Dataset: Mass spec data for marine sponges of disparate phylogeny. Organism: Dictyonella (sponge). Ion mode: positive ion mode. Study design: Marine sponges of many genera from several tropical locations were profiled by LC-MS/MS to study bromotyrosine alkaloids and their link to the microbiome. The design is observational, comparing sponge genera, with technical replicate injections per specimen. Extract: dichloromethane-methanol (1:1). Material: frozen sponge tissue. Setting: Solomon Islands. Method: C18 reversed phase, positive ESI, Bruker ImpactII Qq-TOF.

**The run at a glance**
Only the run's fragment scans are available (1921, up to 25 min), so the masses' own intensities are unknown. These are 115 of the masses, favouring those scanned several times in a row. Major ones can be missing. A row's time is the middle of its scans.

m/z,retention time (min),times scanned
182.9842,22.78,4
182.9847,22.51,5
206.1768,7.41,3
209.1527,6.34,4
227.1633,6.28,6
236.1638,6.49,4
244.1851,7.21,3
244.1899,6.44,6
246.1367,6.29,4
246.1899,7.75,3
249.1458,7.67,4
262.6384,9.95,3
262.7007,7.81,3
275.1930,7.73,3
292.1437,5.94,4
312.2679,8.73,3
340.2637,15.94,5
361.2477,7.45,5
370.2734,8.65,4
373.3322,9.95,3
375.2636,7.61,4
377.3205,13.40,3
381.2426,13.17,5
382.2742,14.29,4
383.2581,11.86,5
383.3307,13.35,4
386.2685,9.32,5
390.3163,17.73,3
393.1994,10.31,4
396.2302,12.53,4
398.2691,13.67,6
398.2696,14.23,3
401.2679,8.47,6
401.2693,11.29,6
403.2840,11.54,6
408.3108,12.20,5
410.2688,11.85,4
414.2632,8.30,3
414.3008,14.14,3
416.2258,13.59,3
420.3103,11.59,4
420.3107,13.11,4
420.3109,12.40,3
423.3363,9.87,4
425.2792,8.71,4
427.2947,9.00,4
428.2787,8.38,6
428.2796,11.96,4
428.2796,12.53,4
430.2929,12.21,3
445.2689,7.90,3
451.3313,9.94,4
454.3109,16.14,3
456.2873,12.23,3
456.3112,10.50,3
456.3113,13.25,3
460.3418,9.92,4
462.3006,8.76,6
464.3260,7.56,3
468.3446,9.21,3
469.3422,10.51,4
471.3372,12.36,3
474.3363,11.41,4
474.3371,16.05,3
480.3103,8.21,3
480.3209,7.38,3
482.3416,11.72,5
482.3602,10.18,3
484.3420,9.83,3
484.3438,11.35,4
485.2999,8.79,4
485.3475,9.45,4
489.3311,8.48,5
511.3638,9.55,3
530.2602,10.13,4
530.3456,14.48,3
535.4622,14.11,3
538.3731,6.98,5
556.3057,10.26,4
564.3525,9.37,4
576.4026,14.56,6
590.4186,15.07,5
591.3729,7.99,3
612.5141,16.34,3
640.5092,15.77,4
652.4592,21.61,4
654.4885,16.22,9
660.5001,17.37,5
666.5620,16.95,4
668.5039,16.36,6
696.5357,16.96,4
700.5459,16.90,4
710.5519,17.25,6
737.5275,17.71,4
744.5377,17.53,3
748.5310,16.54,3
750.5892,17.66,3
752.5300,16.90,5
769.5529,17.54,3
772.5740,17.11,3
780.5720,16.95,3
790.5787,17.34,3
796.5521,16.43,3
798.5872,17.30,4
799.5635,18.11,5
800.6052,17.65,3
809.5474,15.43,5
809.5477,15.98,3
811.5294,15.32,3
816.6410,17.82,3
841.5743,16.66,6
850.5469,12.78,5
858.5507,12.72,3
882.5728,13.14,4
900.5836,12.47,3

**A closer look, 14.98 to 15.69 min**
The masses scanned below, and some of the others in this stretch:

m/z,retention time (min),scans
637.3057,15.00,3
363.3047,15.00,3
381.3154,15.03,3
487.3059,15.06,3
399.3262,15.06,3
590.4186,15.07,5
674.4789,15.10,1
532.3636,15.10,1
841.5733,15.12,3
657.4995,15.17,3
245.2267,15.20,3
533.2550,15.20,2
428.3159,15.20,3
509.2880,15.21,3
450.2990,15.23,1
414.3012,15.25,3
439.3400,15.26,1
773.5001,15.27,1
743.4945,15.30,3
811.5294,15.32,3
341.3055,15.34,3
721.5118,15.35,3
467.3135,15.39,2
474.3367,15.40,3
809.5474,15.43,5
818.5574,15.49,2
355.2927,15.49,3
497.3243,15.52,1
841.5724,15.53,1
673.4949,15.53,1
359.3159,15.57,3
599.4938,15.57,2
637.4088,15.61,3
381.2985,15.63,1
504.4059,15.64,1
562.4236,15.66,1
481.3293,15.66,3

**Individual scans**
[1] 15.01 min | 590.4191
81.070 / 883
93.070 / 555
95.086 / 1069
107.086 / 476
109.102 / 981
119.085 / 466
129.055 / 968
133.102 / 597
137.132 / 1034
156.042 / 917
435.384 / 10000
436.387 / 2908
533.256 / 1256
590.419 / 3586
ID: Composition C31H61NO7P+; not identified further. (p = 0.96). Likely class: Glycerophospholipids.
Peaks:
81.070 C6H9+
93.070 C7H9+
95.086 C7H11+
107.086 C8H11+
109.102 C8H13+
119.085 C9H11+
129.055 C6H9O3+
133.102 C10H13+
156.042 C3H11NO4P+
435.384 C28H51O3+
590.419 C31H61NO7P+ precursor

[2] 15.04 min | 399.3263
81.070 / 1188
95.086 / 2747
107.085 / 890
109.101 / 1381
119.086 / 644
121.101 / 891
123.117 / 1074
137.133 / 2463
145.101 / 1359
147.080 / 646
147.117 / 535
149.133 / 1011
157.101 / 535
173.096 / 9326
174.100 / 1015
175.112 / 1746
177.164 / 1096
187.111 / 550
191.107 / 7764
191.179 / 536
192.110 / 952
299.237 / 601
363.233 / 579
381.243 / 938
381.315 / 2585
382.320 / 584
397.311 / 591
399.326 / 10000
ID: Tentatively CC(C)CCCC(C)C1CCC2C3=C(CCC21C)C1(C)CCC(O)CC1=CC3=O or a related isomer (C27H42O2, [M+H]+). (p = 0.51). Likely class: Steroids and steroid derivatives.
Peaks:
81.070 C6H9+
95.086 C7H11+
107.085 C8H11+
109.101 C8H13+
119.086 C9H11+
145.101 C11H13+
147.080 C10H11O+
147.117 C11H15+
149.133 C11H17+
157.101 C12H13+
173.096 C12H13O+
175.112 C12H15O+
177.164 C13H21+
187.111 C13H15O+
191.107 C12H15O2+
191.179 C14H23+
299.237 C21H31O+
381.315 C27H41O+ (loss of H2O)
399.326 C27H43O2+ precursor
Ranked candidates for C27H42O2 [M+H]+:
CC(C)CCCC(C)C1CCC2C3=C(CCC21C)C1(C)CCC(O)CC1=CC3=O: 0.44
CC1=C(C=CC2=CCCC3(C)C2CCC3C(C)CCCC(C)C)CC(O)CC1=O: 0.06
something else: 0.50

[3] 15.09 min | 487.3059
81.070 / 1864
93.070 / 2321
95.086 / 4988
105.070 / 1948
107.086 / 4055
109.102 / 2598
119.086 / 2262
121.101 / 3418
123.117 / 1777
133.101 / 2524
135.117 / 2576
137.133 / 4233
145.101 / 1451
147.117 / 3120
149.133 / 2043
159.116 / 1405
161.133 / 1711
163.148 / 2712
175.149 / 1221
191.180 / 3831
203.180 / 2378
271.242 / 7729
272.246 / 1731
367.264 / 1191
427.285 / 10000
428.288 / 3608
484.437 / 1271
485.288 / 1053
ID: Ion formula probably C29H43O6+. (p = 0.79).
Peaks:
81.070 C6H9+
93.070 C7H9+
95.086 C7H11+
105.070 C8H9+
107.086 C8H11+
109.102 C8H13+
119.086 C9H11+
133.101 C10H13+
135.117 C10H15+
145.101 C11H13+
147.117 C11H15+
149.133 C11H17+
159.116 C12H15+
161.133 C12H17+
163.148 C12H19+
175.149 C13H19+
191.180 C14H23+
203.180 C15H23+
271.242 C20H31+
367.264 C25H35O2+
427.285 C27H39O4+ (loss of C2H4O2)

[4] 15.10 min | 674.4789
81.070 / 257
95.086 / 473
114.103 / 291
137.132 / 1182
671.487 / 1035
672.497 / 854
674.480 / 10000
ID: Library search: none. No confident formula. Fragments with one fitting formula: 95.086 C7H11+, 81.070 C6H9+.

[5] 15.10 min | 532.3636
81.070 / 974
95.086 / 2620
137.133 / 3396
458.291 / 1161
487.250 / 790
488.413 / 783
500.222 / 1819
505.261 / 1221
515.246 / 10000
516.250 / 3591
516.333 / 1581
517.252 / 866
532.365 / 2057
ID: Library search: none. No confident formula. Fragments with one fitting formula: 95.086 C7H11+, 81.070 C6H9+.

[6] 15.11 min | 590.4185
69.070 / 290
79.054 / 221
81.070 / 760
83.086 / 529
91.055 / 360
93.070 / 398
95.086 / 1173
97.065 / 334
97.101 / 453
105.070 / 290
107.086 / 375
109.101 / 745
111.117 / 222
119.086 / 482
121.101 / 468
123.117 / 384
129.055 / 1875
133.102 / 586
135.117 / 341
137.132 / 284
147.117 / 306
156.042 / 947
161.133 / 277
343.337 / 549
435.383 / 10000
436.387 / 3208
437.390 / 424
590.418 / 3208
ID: Composition C31H61NO7P+; not identified further. (p = 0.96). Likely class: Glycerophospholipids.
Peaks:
81.070 C6H9+
83.086 C6H11+
95.086 C7H11+
97.101 C7H13+
109.101 C8H13+
119.086 C9H11+
129.055 C6H9O3+
133.102 C10H13+
156.042 C3H11NO4P+
343.337 C25H43+
435.383 C28H51O3+
590.418 C31H61NO7P+ precursor

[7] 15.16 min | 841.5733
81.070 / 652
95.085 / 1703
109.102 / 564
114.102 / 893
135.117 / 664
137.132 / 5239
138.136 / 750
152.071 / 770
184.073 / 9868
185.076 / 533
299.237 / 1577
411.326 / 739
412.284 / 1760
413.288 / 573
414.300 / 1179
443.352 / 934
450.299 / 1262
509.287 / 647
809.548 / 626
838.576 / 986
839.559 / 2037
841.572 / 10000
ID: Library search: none. No confident formula. Fragments with one fitting formula: 135.117 C10H15+, 109.102 C8H13+, 95.085 C7H11+, 81.070 C6H9+.

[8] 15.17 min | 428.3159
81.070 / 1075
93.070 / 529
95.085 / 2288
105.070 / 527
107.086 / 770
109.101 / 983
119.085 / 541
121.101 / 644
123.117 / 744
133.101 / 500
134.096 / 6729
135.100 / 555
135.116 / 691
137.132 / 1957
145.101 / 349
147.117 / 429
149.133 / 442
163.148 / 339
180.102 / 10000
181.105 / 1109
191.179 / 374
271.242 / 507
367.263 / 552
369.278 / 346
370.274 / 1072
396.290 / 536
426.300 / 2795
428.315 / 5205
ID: Composition C27H42NO3+; not identified further. (p = 0.98).
Peaks:
81.070 C6H9+
93.070 C7H9+
95.085 C7H11+
105.070 C8H9+
107.086 C8H11+
109.101 C8H13+
119.085 C9H11+
133.101 C10H13+
134.096 C9H12N+
135.116 C10H15+
147.117 C11H15+
149.133 C11H17+
180.102 C10H14NO2+
271.242 C20H31+
367.263 C25H35O2+ (loss of C2H7NO)
370.274 C24H36NO2+ (loss of C3H6O)
396.290 C26H38NO2+ (loss of CH4O)
428.315 C27H42NO3+ precursor

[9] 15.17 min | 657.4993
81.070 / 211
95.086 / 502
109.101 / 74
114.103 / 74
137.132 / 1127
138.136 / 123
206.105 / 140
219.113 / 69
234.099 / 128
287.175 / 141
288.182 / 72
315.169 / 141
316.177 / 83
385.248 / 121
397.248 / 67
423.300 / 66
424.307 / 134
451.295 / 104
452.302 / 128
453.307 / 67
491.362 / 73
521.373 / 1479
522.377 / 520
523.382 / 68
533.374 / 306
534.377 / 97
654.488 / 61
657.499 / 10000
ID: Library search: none. No confident formula. Fragments with one fitting formula: 109.101 C8H13+, 95.086 C7H11+, 81.070 C6H9+.

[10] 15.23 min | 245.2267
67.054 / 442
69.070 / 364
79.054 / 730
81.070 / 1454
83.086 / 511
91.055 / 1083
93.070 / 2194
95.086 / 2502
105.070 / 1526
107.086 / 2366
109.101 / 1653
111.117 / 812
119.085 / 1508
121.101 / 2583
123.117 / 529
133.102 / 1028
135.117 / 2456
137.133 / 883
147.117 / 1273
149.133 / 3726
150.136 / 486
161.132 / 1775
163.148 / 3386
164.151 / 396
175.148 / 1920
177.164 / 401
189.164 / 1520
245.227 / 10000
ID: Composition C18H29+; not identified further. (p = 1.00).
Peaks:
67.054 C5H7+
69.070 C5H9+
79.054 C6H7+
81.070 C6H9+
83.086 C6H11+
91.055 C7H7+
93.070 C7H9+
95.086 C7H11+
105.070 C8H9+
107.086 C8H11+
109.101 C8H13+
111.117 C8H15+
119.085 C9H11+
133.102 C10H13+
135.117 C10H15+
147.117 C11H15+ (loss of C7H14)
149.133 C11H17+ (loss of C7H12)
161.132 C12H17+ (loss of C6H12)
163.148 C12H19+ (loss of C6H10)
175.148 C13H19+ (loss of C5H10)
177.164 C13H21+ (loss of C5H8)
189.164 C14H21+ (loss of C4H8)
245.227 C18H29+ precursor

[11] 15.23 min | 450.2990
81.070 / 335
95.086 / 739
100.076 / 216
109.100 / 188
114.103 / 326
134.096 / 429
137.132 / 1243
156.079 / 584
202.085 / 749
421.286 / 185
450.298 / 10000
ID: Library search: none. No confident formula. Fragments with one fitting formula: 134.096 C9H12N+, 95.086 C7H11+, 81.070 C6H9+.

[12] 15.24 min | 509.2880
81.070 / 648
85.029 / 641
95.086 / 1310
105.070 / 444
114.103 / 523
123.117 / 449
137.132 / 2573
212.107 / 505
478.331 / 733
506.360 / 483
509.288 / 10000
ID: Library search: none. No confident formula. Fragments with one fitting formula: 105.070 C8H9+, 95.086 C7H11+, 85.029 C4H5O2+, 81.070 C6H9+.

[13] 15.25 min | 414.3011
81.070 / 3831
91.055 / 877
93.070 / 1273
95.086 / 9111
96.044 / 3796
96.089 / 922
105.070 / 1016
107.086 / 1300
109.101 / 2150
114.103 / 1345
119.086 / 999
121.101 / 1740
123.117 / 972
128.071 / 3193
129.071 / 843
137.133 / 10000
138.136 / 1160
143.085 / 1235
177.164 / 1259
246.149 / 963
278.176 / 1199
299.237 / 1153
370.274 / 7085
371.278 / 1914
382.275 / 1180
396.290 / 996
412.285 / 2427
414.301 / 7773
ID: Composition C26H40NO3+; not identified further. (p = 0.95).
Peaks:
81.070 C6H9+
91.055 C7H7+
93.070 C7H9+
95.086 C7H11+
96.044 C5H6NO+
105.070 C8H9+
107.086 C8H11+
109.101 C8H13+
119.086 C9H11+
128.071 C6H10NO2+
129.071 C10H9+
143.085 C11H11+
177.164 C13H21+
246.149 C15H20NO2+
278.176 C16H24NO3+
299.237 C21H31O+
370.274 C24H36NO2+ (loss of C2H4O)
382.275 C25H36NO2+ (loss of CH4O)
396.290 C26H38NO2+ (loss of H2O)
414.301 C26H40NO3+ precursor

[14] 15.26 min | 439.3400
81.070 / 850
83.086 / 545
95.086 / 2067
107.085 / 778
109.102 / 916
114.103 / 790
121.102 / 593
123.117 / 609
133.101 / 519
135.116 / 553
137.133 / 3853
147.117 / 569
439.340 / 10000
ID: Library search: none. Candidate ion formulas, none certain: C26H47O5+ 0.79. Top candidate: [M+H]+ of C26H46O5. Under C26H47O5+: assigned product ions: 147.117 C11H15+, 135.116 C10H15+, 133.101 C10H13+, 109.102 C8H13+, 107.085 C8H11+, 95.086 C7H11+, 83.086 C6H11+, 81.070 C6H9+.

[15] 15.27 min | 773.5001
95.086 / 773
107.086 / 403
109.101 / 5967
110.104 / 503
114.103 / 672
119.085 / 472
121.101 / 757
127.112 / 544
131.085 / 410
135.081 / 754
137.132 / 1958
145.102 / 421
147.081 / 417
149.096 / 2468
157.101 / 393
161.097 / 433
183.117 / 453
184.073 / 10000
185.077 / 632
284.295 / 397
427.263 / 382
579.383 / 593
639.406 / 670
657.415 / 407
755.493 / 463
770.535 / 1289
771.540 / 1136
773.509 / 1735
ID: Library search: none. No confident formula. Fragments with one fitting formula: 109.101 C8H13+, 95.086 C7H11+.

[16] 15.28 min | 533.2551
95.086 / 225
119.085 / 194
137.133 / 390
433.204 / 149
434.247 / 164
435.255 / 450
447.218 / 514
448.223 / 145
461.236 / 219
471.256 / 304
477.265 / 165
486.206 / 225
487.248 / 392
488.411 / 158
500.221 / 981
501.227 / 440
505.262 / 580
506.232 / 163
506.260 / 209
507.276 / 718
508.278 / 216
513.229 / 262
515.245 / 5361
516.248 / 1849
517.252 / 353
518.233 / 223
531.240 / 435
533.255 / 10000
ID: Ion formula probably C33H33N4O3+. This scan alone may not settle the call. (p = 0.61).
Peaks:
95.086 C7H11+
435.255 C29H31N4+ (loss of C4H2O3)
447.218 C29H27N4O+ (loss of C4H6O2)
461.236 C30H29N4O+ (loss of C3H4O2)
471.256 C32H31N4+ (loss of CH2O3)
487.248 C32H31N4O+ (loss of CH2O2)
505.262 C32H33N4O2+ (loss of CO)
515.245 C33H31N4O2+ (loss of H2O)
533.255 C33H33N4O3+ precursor

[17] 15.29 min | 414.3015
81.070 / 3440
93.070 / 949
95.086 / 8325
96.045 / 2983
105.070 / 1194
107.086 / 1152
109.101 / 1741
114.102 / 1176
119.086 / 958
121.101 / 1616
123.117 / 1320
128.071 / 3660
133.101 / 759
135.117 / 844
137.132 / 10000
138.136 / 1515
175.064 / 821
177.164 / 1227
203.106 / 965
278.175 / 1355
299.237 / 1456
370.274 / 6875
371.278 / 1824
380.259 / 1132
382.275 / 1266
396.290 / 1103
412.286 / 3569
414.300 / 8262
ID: Composition C26H40NO3+; not identified further. (p = 0.95).
Peaks:
81.070 C6H9+
93.070 C7H9+
95.086 C7H11+
96.045 C5H6NO+
105.070 C8H9+
107.086 C8H11+
109.101 C8H13+
119.086 C9H11+
128.071 C6H10NO2+
133.101 C10H13+
135.117 C10H15+
177.164 C13H21+
203.106 C13H15O2+
278.175 C16H24NO3+
299.237 C21H31O+
370.274 C24H36NO2+ (loss of C2H4O)
380.259 C25H34NO2+
382.275 C25H36NO2+ (loss of CH4O)
396.290 C26H38NO2+ (loss of H2O)
414.300 C26H40NO3+ precursor

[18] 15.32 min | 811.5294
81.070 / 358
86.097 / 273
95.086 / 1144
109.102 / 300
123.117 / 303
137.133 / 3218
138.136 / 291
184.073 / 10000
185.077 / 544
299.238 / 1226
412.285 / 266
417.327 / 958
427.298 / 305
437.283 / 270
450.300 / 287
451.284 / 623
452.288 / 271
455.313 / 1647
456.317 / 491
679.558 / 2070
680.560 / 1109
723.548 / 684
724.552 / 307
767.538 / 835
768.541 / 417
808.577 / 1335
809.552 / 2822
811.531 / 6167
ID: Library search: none. No confident formula. Fragments with one fitting formula: 95.086 C7H11+.

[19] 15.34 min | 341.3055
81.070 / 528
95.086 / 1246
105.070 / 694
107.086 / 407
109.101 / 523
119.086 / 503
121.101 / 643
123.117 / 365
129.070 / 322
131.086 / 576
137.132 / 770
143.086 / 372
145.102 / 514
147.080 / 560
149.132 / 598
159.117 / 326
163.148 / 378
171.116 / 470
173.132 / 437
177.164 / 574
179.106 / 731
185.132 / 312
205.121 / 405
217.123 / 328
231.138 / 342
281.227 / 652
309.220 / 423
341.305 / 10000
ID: Composition C21H41O3+; not identified further. This scan alone may not settle the call. (p = 0.95).
Peaks:
81.070 C6H9+
95.086 C7H11+
105.070 C8H9+
107.086 C8H11+
109.101 C8H13+
119.086 C9H11+
131.086 C10H11+
145.102 C11H13+
149.132 C11H17+
159.117 C12H15+
163.148 C12H19+
173.132 C13H17+
177.164 C13H21+
341.305 C21H41O3+ precursor
Ranked candidates for C21H40O3 [M+H]+:
Glycidyl stearate, CCCCCCCCCCCCCCCCCC(=O)OCC1CO1: 0.09
[(Z)-octadec-9-enyl] 2-hydroxypropanoate, CCCCCCCCC=CCCCCCCCCOC(=O)C(C)O: 0.03
something else: 0.88

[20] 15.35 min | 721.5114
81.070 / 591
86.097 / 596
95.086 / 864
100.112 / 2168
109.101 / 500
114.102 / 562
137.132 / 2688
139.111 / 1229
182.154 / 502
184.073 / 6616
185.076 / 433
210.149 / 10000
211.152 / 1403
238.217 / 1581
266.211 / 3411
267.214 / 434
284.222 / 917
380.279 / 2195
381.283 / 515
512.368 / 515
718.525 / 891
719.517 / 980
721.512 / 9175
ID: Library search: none. No confident formula. Fragments with one fitting formula: 100.112 C6H14N+, 95.086 C7H11+, 86.097 C5H12N+, 81.070 C6H9+.

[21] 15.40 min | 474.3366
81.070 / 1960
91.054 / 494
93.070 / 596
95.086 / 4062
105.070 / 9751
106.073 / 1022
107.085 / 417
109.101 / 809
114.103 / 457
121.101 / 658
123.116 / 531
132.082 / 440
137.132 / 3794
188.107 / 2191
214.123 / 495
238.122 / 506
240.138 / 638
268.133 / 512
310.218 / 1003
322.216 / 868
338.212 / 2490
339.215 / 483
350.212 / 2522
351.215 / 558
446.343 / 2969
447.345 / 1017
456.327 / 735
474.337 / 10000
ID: Ion formula probably C32H44NO2+. (p = 0.65).
Peaks:
81.070 C6H9+
91.054 C7H7+
93.070 C7H9+
95.086 C7H11+
105.070 C8H9+
107.085 C8H11+
109.101 C8H13+
132.082 C9H10N+
188.107 C12H14NO+
214.123 C14H16NO+
238.122 C16H16NO+
240.138 C16H18NO+
268.133 C17H18NO2+
310.218 C21H28NO+
322.216 C22H28NO+
338.212 C22H28NO2+
350.212 C23H28NO2+
446.343 C31H44NO+ (loss of CO)
456.327 C32H42NO+ (loss of H2O)
474.337 C32H44NO2+ precursor

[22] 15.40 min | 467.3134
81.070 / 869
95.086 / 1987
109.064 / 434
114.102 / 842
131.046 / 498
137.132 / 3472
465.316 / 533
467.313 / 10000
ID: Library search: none. No confident formula. Fragments with one fitting formula: 95.086 C7H11+, 81.070 C6H9+.

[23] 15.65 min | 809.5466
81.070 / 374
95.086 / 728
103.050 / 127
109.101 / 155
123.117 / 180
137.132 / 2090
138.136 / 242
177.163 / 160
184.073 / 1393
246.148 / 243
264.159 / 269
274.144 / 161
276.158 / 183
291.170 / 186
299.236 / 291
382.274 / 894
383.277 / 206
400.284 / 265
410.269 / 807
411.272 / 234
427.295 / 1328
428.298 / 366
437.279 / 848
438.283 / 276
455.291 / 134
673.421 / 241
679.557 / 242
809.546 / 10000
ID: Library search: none. No confident formula. Fragments with one fitting formula: 109.101 C8H13+, 95.086 C7H11+, 81.070 C6H9+.

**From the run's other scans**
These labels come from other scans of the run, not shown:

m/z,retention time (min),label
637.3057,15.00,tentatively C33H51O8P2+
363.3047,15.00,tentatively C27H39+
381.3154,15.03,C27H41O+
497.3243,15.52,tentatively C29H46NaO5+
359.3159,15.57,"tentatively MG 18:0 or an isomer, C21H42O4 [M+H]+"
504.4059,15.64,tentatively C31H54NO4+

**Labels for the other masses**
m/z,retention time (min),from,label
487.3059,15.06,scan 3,tentatively C29H43O6+
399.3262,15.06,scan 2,"tentatively CC(C)CCCC(C)C1CCC2C3=C(CCC21C)C1(C)CCC(O)CC1=CC3=O or an isomer, C27H42O2 [M+H]+"
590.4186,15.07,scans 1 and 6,C31H61NO7P+
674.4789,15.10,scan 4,not assigned
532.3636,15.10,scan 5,not assigned
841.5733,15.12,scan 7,not assigned
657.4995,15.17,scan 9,not assigned
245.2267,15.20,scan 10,C18H29+
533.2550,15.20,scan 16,tentatively C33H33N4O3+
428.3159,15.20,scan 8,C27H42NO3+
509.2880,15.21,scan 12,not assigned
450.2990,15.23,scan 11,not assigned
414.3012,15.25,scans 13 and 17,C26H40NO3+
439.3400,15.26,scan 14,not assigned
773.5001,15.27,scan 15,not assigned
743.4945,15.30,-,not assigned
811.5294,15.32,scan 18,not assigned
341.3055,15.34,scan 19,probably C21H41O3+
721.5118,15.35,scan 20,not assigned
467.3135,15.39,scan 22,not assigned
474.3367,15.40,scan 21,tentatively C32H44NO2+
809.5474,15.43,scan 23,not assigned
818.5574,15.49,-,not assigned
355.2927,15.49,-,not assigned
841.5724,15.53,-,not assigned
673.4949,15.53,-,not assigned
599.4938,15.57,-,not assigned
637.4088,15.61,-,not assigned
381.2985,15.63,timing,probably [M+Na]+ of the molecule that gives 359.3159 (tentatively MG 18:0 or an isomer)
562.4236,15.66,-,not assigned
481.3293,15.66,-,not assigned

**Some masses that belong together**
- At 15.57 min, 2 masses probably come from one molecule, tentatively MG 18:0 or an isomer (C21H42O4): 359.3159 [M+H]+ and 381.2985 [M+Na]+.